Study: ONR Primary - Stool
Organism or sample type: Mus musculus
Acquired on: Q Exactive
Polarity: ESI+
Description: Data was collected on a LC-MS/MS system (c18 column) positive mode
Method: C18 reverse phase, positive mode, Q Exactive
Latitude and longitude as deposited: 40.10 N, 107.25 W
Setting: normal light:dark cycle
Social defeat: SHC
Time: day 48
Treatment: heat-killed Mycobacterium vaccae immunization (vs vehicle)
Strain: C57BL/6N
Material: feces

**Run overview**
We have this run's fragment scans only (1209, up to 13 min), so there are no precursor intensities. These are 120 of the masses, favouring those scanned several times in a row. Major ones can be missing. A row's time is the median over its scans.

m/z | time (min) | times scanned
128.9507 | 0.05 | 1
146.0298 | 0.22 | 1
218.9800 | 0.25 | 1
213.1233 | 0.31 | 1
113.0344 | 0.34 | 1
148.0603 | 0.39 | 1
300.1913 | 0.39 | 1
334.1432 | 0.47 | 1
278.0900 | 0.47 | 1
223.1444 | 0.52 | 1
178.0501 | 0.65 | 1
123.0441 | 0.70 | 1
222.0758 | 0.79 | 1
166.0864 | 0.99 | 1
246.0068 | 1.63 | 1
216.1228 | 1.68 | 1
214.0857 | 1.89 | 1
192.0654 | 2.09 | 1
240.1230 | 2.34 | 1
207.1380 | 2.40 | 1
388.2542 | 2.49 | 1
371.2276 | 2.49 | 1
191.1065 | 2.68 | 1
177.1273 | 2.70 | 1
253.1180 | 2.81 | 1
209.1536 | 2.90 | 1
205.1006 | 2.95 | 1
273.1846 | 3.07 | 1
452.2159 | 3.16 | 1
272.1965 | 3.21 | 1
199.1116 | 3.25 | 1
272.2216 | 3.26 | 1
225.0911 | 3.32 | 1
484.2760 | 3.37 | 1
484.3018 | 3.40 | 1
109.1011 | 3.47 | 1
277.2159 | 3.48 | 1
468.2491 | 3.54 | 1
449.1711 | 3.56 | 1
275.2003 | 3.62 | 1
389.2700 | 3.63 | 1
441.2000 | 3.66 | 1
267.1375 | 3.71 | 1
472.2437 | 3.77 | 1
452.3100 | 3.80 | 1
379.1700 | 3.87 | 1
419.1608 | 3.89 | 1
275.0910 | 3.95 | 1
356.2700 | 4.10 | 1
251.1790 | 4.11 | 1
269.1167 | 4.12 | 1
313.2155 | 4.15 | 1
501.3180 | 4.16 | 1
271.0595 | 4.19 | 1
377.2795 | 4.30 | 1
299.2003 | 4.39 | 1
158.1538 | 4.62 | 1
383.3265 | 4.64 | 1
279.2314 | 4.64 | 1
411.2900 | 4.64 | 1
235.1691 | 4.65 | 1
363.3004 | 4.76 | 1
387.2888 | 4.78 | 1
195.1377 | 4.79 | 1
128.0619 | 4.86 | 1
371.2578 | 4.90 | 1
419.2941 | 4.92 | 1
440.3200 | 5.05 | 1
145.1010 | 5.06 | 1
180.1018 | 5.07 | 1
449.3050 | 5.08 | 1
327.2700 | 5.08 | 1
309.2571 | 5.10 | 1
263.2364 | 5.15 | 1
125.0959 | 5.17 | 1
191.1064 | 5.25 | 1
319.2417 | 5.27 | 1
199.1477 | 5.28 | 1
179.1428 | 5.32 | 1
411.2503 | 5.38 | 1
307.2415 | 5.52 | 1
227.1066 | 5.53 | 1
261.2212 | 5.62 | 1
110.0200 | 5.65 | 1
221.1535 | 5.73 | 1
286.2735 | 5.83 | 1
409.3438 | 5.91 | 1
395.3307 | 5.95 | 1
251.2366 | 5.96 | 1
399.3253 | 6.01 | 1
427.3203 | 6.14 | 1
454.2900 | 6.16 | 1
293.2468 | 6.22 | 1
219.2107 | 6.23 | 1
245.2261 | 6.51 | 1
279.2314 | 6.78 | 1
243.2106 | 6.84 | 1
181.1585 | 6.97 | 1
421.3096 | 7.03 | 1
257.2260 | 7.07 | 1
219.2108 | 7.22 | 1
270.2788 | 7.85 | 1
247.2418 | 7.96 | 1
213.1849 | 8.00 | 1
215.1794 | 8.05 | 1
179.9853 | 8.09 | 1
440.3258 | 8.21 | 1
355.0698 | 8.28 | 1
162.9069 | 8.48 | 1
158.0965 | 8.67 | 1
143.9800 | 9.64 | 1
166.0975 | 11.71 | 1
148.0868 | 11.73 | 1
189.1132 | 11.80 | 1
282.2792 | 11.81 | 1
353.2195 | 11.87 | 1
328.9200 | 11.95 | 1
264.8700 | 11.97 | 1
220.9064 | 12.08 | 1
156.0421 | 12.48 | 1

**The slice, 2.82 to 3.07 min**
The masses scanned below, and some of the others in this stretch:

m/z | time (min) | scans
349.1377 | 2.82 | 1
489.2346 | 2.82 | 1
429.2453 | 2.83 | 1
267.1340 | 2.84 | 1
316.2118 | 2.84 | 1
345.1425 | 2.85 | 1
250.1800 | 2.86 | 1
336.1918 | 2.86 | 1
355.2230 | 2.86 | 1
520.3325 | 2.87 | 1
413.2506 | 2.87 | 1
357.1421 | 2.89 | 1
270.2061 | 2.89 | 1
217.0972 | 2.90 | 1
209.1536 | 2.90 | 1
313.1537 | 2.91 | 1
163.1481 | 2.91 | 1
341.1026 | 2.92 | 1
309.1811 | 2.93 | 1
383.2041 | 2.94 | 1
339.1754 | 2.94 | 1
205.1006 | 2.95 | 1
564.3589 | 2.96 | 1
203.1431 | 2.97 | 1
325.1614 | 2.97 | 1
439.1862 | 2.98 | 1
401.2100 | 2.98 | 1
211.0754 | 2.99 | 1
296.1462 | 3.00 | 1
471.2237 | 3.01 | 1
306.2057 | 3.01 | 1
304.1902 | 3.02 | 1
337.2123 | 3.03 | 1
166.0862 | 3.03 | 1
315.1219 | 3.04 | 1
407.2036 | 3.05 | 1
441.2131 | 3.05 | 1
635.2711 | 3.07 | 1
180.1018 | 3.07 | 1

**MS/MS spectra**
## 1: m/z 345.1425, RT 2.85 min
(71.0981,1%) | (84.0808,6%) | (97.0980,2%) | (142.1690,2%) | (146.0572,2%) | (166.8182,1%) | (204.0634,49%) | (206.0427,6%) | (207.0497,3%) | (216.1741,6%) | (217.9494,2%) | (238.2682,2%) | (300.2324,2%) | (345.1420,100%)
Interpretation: Best ion formula, uncertain: C16H22N2NaO5+. This scan alone may not settle the call. (p = 0.87).
Peak formulas, by exact mass:
345.1420 C16H22N2NaO5+ (precursor)
206.0427 C8H9NNaO4+
204.0634 C9H11NNaO3+
84.0808 C5H10N+

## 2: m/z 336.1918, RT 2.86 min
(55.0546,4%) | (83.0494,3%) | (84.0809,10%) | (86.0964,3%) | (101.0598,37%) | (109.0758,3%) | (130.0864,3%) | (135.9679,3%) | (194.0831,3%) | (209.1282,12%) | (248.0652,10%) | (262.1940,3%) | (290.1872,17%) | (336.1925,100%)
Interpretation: C17H26N3O4+; most likely C17H25N3O4 as [M+H]+. No structure assigned. This scan alone may not settle the call. (p = 0.80).
Structure candidates for C17H25N3O4 [M+H]+, most likely first:
Ile-Gly-Phe, CCC(C)C(N)C(=O)NCC(=O)NC(Cc1ccccc1)C(=O)O: 42%
Leu-Gly-Phe, CC(C)CC(N)C(=O)NCC(=O)NC(Cc1ccccc1)C(=O)O: 11%
something else: 47%
Peak formulas, by exact mass:
336.1925 C17H26N3O4+ (precursor)
290.1872 C16H24N3O2+ (loss of CH2O2)
209.1282 C11H17N2O2+
130.0864 C6H12NO2+
109.0758 C6H9N2+
101.0598 C5H9O2+
86.0964 C5H12N+
84.0809 C5H10N+
83.0494 C5H7O+
55.0546 C4H7+

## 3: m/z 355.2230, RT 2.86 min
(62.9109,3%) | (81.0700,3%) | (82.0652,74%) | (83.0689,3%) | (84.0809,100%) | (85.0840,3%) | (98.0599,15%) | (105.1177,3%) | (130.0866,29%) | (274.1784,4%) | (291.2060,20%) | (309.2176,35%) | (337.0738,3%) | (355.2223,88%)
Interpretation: Formula candidates: C18H31N2O5+ 0.79. The first would be C18H30N2O5 as [M+H]+. Assuming C18H31N2O5+: peaks explained: 309.2176 C17H29N2O3+, 291.2060 C17H27N2O2+, 130.0866 C6H12NO2+, 98.0599 C5H8NO+, 84.0809 C5H10N+, 82.0652 C5H8N+. Neutral losses: CH2O2 to 309.2176.

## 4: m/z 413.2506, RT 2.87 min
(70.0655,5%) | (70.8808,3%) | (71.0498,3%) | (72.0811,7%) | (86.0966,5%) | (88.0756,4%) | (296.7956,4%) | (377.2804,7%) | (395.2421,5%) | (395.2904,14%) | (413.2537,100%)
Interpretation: Small ions: 88.0756 C4H10NO+, 86.0966 C5H12N+, 72.0811 C4H10N+, 71.0498 C4H7O+, 70.0655 C4H8N+. Commonly read as 86.0966 (leucine or isoleucine immonium), 70.0655 (proline immonium), though other structures fit.

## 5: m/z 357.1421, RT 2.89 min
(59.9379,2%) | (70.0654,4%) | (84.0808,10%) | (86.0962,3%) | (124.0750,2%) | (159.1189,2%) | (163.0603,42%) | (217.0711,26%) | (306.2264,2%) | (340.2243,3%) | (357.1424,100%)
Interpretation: Best ion formula, uncertain: C17H22N2NaO5+. Another ion of the same compound would help confirm this. (p = 0.90).
Peak formulas, by exact mass:
357.1424 C17H22N2NaO5+ (precursor)
217.0711 C10H12NNaO3+•
163.0603 C6H11O5+
124.0750 C7H10NO+
86.0962 C5H12N+
84.0808 C5H10N+
70.0654 C4H8N+

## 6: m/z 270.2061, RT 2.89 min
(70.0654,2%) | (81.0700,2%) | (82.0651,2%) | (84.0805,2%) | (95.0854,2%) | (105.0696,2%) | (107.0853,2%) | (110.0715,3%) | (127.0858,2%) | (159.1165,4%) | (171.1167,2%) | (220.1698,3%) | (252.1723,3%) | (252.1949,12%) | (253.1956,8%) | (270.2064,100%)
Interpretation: Best ion formula, uncertain: C15H28NO3+. (p = 0.75).
Peak formulas, by exact mass:
270.2064 C15H28NO3+ (precursor)
252.1949 C15H26NO2+ (loss of H2O)
252.1723 C15H24O3+•
220.1698 C14H22NO+
171.1167 C13H15+
159.1165 C12H15+
107.0853 C8H11+
105.0696 C8H9+
95.0854 C7H11+
84.0805 C5H10N+
82.0651 C5H8N+
81.0700 C6H9+
70.0654 C4H8N+

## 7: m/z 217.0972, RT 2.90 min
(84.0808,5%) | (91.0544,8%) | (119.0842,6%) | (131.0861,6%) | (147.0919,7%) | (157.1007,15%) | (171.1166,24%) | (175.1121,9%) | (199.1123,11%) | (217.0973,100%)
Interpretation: Best ion formula, uncertain: C12H13N2O2+. This scan alone may not settle the call.

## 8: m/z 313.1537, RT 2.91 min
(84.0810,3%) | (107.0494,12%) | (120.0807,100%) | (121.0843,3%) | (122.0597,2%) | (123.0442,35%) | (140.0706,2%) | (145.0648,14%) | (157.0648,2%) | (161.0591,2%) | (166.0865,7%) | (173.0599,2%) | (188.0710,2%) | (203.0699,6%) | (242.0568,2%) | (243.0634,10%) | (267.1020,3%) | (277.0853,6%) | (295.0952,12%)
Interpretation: [M+H]+ of C18H20N2O3; probably Phe-Phe, NC(Cc1ccccc1)C(=O)NC(Cc1ccccc1)C(=O)O or a near isomer. (p = 0.87).
Peak formulas, by exact mass:
203.0699 C12H11O3+
166.0865 C9H12NO2+
145.0648 C10H9O+
123.0442 C7H7O2+
120.0807 C8H10N+
107.0494 C7H7O+

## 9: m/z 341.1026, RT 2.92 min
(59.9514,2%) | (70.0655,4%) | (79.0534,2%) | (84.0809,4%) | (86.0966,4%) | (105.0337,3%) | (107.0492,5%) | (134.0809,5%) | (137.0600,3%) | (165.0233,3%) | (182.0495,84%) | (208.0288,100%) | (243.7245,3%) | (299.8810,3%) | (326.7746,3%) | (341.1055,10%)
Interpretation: Small ions: 107.0492 C7H7O+.

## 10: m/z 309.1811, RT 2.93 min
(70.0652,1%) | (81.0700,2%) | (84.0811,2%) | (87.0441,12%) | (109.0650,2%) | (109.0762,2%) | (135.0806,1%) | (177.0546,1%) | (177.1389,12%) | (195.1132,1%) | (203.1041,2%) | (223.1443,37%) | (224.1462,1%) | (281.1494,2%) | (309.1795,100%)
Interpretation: C16H25N2O4+; most likely C16H24N2O4 as [M+H]+. No structure assigned. This scan alone may not settle the call. (p = 0.75).
Structure candidates for C16H24N2O4 [M+H]+, most likely first:
COC(=O)C(CC(C)C)NC(=O)C(N)Cc1ccc(O)cc1 (in silico): 15%
something else: 85%
Peak formulas, by exact mass:
309.1795 C16H25N2O4+ (precursor)
281.1494 C14H21N2O4+ (loss of C2H4)
223.1443 C12H19N2O2+ (loss of C4H6O2)
177.1389 C11H17N2+
109.0762 C6H9N2+
109.0650 C7H9O+
87.0441 C4H7O2+
84.0811 C5H10N+
81.0700 C6H9+

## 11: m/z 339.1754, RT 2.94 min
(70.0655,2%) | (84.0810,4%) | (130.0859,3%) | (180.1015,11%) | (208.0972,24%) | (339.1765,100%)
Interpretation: Formula candidates: C13H27N2O8+ 0.85. Assuming C13H27N2O8+: peaks explained: 208.0972 C11H14NO3+, 180.1015 C10H14NO2+, 130.0859 C6H12NO2+, 84.0810 C5H10N+, 70.0655 C4H8N+.

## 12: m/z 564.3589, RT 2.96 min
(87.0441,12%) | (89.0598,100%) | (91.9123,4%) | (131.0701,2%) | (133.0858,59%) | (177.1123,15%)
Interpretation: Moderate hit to dodecaethylene glycol, OCCOCCOCCOCCOCCOCCOCCOCCOCCOCCOCCOCCO; C24H50O13 as [M+NH4]+. The formula is firmer than the structure. Compound class: Organic oxygen compounds / Organooxygen compounds.
Peak formulas, by exact mass:
177.1123 C8H17O4+
133.0858 C6H13O3+
131.0701 C6H11O3+
89.0598 C4H9O2+
87.0441 C4H7O2+

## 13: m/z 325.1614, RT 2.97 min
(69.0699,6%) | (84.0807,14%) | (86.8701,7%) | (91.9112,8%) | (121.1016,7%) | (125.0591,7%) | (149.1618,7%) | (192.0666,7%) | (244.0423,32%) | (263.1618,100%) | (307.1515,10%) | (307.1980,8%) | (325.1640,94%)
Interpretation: Neutral losses: H2O to 307.1515. Small ions: 121.1016 C9H13+, 84.0807 C5H10N+, 69.0699 C5H9+.

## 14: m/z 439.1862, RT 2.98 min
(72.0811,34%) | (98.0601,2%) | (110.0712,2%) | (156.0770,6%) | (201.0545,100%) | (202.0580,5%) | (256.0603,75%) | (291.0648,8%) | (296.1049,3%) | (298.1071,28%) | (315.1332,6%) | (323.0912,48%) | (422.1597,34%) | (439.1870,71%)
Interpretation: C24H27N2O6+; most likely C24H26N2O6 as [M+H]+. No structure assigned. (p = 0.87).
Peak formulas, by exact mass:
439.1870 C24H27N2O6+ (precursor)
422.1597 C24H24NO6+ (loss of NH3)
323.0912 C19H15O5+
315.1332 C17H19N2O4+
298.1071 C17H16NO4+
291.0648 C18H11O4+
256.0603 C14H10NO4+
201.0545 C12H9O3+
72.0811 C4H10N+

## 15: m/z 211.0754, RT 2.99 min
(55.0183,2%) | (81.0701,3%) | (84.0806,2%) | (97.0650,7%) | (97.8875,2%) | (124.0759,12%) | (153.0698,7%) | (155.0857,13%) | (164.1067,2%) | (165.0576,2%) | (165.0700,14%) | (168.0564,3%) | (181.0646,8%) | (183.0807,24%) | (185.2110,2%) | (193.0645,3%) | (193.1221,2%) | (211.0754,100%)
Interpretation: The ion is C14H11O2+. (p = 0.94).
Peak formulas, by exact mass:
211.0754 C14H11O2+ (precursor)
193.0645 C14H9O+ (loss of H2O)
183.0807 C13H11O+ (loss of CO)
181.0646 C13H9O+ (loss of CH2O)
168.0564 C12H8O+•
165.0700 C13H9+ (loss of CH2O2)
155.0857 C12H11+ (loss of C2O2)
153.0698 C12H9+ (loss of C2H2O2)
55.0183 C3H3O+

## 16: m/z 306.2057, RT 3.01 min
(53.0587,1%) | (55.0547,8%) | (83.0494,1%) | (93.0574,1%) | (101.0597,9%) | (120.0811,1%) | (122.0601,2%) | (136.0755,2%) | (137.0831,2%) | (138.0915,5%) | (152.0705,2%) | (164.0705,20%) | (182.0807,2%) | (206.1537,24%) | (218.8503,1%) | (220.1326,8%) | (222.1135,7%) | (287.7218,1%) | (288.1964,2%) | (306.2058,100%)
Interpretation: The ion is C18H28NO3+. (p = 0.97).
Peak formulas, by exact mass:
306.2058 C18H28NO3+ (precursor)
288.1964 C18H26NO2+ (loss of H2O)
220.1326 C13H18NO2+ (loss of C5H10O)
206.1537 C13H20NO+
182.0807 C9H12NO3+
164.0705 C9H10NO2+
152.0705 C8H10NO2+
138.0915 C8H12NO+
136.0755 C8H10NO+
122.0601 C7H8NO+
120.0811 C8H10N+
101.0597 C5H9O2+
83.0494 C5H7O+
55.0547 C4H7+

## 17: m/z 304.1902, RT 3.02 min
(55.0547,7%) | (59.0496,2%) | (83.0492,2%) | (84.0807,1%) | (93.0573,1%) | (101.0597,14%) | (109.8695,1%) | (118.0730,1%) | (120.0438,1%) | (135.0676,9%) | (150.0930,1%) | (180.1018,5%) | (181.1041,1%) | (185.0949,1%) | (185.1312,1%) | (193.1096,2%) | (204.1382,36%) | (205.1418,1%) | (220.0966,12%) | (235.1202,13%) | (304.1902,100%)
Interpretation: The ion is C18H26NO3+. (p = 0.93).
Peak formulas, by exact mass:
304.1902 C18H26NO3+ (precursor)
235.1202 C13H17NO3+•
220.0966 C12H14NO3+ (loss of C6H12)
204.1382 C13H18NO+
180.1018 C10H14NO2+
135.0676 C8H9NO+•
101.0597 C5H9O2+
83.0492 C5H7O+
59.0496 C3H7O+
55.0547 C4H7+

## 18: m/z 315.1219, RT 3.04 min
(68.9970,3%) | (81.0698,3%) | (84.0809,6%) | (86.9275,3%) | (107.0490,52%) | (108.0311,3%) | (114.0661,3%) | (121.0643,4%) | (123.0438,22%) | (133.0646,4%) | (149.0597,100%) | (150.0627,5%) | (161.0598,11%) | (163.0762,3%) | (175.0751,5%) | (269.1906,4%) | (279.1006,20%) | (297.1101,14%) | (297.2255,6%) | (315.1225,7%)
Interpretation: The ion is C18H19O5+. (p = 1.00). Likely class: Furanoid lignans.
Peak formulas, by exact mass:
315.1225 C18H19O5+ (precursor)
279.1006 C18H15O3+ (loss of 2 H2O)
175.0751 C11H11O2+
161.0598 C10H9O2+
149.0597 C9H9O2+
133.0646 C9H9O+
123.0438 C7H7O2+
107.0490 C7H7O+

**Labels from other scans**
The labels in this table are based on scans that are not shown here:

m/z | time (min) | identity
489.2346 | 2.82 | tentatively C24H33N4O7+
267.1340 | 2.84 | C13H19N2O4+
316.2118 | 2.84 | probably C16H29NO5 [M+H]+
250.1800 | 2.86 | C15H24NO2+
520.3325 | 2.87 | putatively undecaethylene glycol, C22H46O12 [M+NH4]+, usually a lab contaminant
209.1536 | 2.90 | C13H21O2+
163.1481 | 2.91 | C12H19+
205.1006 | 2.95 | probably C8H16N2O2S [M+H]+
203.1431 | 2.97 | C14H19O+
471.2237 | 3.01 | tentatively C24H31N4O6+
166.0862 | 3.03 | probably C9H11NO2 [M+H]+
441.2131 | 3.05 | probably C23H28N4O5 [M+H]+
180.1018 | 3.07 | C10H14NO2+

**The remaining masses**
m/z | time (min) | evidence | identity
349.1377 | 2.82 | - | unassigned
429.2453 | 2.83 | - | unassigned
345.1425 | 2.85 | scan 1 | tentatively C16H22N2NaO5+
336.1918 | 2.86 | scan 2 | probably C17H25N3O4 [M+H]+
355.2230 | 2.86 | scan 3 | unassigned
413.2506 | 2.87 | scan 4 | unassigned
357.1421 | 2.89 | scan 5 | tentatively C17H22N2NaO5+
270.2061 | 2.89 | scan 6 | tentatively C15H28NO3+
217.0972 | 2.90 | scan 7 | tentatively C12H13N2O2+
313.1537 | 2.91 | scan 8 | likely Phe-Phe or an isomer, C18H20N2O3 [M+H]+
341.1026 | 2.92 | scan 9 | unassigned
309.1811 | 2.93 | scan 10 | probably C16H24N2O4 [M+H]+
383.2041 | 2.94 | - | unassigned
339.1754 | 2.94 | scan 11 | unassigned
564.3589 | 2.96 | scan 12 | tentatively dodecaethylene glycol or an isomer, C24H50O13 [M+NH4]+, usually a lab contaminant
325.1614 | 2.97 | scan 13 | unassigned
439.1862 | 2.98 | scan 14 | probably C24H26N2O6 [M+H]+
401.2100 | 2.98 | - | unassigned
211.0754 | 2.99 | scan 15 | C14H11O2+
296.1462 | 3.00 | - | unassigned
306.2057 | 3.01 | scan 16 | C18H28NO3+
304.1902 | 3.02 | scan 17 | C18H26NO3+
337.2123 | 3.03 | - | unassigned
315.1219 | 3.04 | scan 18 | C18H19O5+
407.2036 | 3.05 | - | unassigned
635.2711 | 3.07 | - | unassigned